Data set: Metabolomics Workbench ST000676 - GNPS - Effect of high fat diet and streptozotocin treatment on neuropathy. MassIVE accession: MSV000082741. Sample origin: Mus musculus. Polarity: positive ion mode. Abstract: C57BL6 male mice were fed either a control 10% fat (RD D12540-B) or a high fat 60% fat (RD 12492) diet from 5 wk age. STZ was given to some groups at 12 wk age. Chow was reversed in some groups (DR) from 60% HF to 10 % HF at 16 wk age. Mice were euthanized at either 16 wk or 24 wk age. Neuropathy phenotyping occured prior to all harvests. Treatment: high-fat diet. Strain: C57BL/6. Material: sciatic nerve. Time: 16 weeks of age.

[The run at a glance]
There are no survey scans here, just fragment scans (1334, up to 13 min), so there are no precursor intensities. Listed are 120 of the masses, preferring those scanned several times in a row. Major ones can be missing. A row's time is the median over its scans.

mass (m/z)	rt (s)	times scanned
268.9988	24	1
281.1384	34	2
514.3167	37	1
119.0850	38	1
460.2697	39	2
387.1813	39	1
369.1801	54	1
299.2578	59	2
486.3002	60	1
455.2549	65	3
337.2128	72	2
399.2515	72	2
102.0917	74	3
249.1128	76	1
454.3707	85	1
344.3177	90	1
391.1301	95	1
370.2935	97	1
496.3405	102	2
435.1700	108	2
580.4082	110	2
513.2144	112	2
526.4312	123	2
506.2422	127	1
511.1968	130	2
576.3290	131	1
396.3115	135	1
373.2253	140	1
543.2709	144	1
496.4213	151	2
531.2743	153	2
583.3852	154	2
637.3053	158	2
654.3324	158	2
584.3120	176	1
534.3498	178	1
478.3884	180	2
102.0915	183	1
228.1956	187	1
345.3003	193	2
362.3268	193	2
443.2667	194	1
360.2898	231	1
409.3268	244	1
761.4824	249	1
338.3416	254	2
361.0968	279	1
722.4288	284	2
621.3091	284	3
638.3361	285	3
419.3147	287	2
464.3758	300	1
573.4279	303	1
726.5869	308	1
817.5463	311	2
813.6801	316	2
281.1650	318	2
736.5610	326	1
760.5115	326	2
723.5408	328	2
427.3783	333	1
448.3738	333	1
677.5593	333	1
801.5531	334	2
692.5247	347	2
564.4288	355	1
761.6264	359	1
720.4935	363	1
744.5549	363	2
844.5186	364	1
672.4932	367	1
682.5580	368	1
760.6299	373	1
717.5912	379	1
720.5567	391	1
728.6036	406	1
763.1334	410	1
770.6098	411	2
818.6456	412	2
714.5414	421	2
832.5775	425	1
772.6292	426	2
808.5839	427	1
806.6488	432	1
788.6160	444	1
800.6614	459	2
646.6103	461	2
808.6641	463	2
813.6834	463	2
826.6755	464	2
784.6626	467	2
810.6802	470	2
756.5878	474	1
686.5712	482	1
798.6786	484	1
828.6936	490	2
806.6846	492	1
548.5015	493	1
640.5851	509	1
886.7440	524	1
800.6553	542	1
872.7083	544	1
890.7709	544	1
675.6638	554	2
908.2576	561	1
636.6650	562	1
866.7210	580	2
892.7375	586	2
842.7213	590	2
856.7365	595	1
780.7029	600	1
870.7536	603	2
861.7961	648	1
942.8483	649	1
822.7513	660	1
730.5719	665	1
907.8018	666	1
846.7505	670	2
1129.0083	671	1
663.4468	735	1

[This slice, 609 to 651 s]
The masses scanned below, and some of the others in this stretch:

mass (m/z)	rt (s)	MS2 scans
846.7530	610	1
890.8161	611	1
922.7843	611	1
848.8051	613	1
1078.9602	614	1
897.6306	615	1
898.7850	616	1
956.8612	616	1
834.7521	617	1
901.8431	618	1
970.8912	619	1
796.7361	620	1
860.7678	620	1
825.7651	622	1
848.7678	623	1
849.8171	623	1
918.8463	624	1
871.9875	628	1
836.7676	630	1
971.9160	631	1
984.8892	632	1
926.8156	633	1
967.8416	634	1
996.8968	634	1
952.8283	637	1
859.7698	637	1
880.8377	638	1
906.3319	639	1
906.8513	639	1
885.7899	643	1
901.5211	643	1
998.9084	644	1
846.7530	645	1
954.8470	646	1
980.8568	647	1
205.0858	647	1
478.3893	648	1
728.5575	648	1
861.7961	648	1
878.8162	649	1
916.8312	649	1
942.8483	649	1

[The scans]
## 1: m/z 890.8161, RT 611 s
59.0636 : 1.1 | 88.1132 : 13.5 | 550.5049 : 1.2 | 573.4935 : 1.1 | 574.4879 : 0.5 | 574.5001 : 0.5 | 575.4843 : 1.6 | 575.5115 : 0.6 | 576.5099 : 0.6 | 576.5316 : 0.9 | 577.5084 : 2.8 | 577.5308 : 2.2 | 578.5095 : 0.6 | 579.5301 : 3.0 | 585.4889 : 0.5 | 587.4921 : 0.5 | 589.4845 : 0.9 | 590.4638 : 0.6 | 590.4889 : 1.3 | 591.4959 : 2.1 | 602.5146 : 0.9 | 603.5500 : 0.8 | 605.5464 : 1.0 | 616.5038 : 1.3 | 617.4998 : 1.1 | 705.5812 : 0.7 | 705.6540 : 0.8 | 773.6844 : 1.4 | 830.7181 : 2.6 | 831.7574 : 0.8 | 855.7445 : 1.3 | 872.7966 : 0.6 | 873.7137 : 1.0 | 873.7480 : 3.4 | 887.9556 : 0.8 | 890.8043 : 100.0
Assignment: Tentative composition C56H108NO6+.

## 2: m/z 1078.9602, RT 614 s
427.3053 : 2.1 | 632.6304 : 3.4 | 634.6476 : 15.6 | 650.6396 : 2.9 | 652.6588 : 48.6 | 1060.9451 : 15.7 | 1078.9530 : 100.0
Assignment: Tentative composition C66H128NO9+.
Peak formulas, by exact mass:
  1078.9530: precursor
  1060.9451: C66H126NO8+ (loss of H2O)
  652.6588: C42H86NO3+
  650.6396: C42H84NO3+
  634.6476: C42H84NO2+
  632.6304: C42H82NO2+
  427.3053: C24H43O6+

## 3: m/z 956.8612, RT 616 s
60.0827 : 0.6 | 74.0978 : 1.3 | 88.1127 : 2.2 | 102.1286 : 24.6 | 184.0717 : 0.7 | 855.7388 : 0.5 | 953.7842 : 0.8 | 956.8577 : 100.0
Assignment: Tentative composition C61H114NO6+. A better scan would help confirm this.

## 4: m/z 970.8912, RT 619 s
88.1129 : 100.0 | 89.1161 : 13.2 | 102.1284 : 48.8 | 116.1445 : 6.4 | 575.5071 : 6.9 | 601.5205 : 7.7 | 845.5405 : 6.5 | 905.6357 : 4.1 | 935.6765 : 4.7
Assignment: Low-mass fragments fit 102.1284 C6H16N+, 88.1129 C5H14N+.

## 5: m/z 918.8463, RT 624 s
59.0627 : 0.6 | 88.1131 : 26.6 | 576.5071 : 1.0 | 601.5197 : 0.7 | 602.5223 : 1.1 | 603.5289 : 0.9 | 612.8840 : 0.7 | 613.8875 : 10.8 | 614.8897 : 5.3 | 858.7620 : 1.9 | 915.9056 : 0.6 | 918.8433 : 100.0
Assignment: Tentative composition C58H112NO6+.

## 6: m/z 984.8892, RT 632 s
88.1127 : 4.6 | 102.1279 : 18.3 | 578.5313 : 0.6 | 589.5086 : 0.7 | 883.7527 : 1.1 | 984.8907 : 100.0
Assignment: Tentative composition C63H118NO6+. Class: Glycerolipids.

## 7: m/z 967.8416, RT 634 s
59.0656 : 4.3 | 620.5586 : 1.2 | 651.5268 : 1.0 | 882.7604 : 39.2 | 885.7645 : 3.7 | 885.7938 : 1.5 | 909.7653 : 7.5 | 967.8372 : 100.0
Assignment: The ion is C61H111N2O6+. This ion alone may not settle the call.

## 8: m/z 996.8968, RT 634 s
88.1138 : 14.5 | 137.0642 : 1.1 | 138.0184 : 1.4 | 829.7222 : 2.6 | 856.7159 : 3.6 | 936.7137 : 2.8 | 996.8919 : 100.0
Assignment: Tentative composition C64H118NO6+. A better scan would help confirm this.

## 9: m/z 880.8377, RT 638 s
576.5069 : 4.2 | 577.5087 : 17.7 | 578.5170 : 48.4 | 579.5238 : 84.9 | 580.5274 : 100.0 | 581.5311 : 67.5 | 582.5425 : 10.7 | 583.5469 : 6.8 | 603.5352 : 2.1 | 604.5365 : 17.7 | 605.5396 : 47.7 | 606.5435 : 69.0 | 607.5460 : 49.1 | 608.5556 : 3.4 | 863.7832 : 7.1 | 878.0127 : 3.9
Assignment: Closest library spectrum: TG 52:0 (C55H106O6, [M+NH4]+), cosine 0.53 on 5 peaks; too weak to name it.

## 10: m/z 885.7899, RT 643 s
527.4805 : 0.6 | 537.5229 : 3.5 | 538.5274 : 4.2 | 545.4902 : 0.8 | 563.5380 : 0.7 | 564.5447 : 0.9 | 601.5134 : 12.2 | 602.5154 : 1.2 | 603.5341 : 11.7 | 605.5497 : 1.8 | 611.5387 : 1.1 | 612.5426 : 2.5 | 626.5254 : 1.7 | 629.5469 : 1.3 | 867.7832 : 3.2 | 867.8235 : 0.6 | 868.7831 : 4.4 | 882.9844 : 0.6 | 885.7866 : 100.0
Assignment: The ion is C57H105O6+. Class: Glycerolipids.
Peak formulas, by exact mass:
  885.7866: precursor
  868.7831: C57H104O5+•
  867.7832: C57H103O5+ (loss of H2O)
  629.5469: C41H73O4+
  626.5254: C41H70O4+•
  612.5426: C41H72O3+•
  611.5387: C41H71O3+
  605.5497: C39H73O4+
  603.5341: C39H71O4+
  563.5380: C37H71O3+
  545.4902: C36H65O3+
  537.5229: C35H69O3+
  527.4805: C36H63O2+

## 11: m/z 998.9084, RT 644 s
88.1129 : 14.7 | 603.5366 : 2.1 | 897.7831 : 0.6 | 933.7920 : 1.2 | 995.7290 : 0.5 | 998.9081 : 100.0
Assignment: Tentative composition C64H120NO6+. A better scan would help confirm this.
Peak formulas, by exact mass:
  998.9081: precursor
  603.5366: C39H71O4+

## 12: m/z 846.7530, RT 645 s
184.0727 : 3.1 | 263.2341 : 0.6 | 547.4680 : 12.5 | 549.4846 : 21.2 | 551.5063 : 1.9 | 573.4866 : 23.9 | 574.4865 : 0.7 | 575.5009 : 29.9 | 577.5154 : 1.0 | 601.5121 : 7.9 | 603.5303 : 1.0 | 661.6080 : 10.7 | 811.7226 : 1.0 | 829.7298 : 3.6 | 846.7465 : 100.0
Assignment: triacylglycerol; TG 50:3; C53H96O6; [M+NH4]+.
Peak formulas, by exact mass:
  846.7465: precursor
  829.7298: C53H97O6+ (loss of NH3)
  661.6080: C43H81O4+
  575.5009: C37H67O4+
  573.4866: C37H65O4+
  551.5063: C35H67O4+
  549.4846: C35H65O4+
  547.4680: C35H63O4+

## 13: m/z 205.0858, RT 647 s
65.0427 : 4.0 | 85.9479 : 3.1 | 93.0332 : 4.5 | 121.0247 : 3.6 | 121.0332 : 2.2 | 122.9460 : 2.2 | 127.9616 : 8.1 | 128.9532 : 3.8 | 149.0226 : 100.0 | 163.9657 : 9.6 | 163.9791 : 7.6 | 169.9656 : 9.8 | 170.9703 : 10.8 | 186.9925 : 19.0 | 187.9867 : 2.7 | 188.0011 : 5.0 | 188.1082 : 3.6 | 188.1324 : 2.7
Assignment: [M+H-H2O]+ of C12H14O4; probably Monobutyl phthalate, CCCCOC(=O)c1ccccc1C(=O)O or a near isomer. Class: Benzene and substituted derivatives.
Peak formulas, by exact mass:
  149.0226: C8H5O3+ (loss of C4H8)
  93.0332: C6H5O+
Possible structures for C12H14O4 [M+H-H2O]+ (probability):
  Monobutyl phthalate, CCCCOC(=O)c1ccccc1C(=O)O, p=0.39
  other, p=0.61

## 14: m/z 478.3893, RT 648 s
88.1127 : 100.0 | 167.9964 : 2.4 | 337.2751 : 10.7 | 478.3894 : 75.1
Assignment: Tentative composition C29H52NO4+. Class: Steroids and steroid derivatives. A better scan would help confirm this.
Peak formulas, by exact mass:
  478.3894: precursor
  337.2751: C21H37O3+
  88.1127: C5H14N+

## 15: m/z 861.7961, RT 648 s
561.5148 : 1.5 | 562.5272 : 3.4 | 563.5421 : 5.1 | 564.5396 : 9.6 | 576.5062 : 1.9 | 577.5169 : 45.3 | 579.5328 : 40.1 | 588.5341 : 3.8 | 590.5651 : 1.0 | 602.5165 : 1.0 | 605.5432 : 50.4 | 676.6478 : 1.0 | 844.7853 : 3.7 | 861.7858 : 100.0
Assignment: The ion is C55H105O6+. Class: Glycerolipids.
Peak formulas, by exact mass:
  861.7858: precursor
  579.5328: C37H71O4+
  577.5169: C37H69O4+
  563.5421: C37H71O3+

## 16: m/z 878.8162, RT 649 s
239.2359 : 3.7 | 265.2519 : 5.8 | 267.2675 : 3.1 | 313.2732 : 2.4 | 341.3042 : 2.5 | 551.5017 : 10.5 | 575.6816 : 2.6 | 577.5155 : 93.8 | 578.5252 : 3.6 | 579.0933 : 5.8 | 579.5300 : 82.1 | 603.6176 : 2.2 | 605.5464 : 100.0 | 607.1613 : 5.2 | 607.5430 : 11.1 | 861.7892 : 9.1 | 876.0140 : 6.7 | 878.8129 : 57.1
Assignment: [M+NH4]+ of TG 52:1, C55H104O6 (rule-based lipid annotation).
Peak formulas, by exact mass:
  878.8129: precursor
  861.7892: C55H105O6+ (loss of NH3)
  605.5464: C39H73O4+
  579.5300: C37H71O4+
  577.5155: C37H69O4+
  551.5017: C35H67O4+
  265.2519: C18H33O+

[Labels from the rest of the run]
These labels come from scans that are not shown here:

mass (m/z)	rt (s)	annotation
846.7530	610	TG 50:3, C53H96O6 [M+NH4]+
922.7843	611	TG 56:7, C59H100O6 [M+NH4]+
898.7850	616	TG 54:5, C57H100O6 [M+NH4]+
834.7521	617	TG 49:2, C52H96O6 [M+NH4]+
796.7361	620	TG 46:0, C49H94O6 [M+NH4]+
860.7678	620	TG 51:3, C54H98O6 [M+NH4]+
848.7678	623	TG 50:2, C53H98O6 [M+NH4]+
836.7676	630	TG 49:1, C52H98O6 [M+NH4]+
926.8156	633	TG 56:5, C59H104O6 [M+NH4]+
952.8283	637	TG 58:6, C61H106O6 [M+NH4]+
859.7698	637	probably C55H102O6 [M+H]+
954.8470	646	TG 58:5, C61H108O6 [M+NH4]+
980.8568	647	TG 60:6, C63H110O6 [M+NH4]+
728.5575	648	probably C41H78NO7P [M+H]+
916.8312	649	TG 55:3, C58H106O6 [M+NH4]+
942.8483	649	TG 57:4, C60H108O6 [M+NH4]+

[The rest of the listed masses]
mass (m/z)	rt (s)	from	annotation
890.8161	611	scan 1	tentatively C56H108NO6+
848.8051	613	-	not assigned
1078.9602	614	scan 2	tentatively C66H128NO9+
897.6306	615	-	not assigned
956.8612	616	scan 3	tentatively C61H114NO6+
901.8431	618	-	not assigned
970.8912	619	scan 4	not assigned
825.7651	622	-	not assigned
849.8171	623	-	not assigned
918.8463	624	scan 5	tentatively C58H112NO6+
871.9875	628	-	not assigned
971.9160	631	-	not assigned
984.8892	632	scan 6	tentatively C63H118NO6+
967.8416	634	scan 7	probably C61H111N2O6+
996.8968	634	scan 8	tentatively C64H118NO6+
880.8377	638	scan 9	not assigned
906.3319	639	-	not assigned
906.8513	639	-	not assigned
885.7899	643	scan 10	C57H105O6+
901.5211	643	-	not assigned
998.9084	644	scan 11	tentatively C64H120NO6+
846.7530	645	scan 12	TG 50:3, C53H96O6 [M+NH4]+
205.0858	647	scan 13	likely Monobutyl phthalate or an isomer, C12H14O4 [M+H-H2O]+, usually a lab contaminant
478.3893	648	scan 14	tentatively C29H52NO4+
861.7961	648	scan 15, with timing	probably [M+H]+ of the molecule that gives 878.8162 (TG 52:1)
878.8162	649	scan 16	TG 52:1, C55H104O6 [M+NH4]+

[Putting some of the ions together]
- At 649 s, 2 masses probably come from one molecule, TG 52:1 (C55H104O6): 878.8162 [M+NH4]+ and 861.7961 [M+H]+.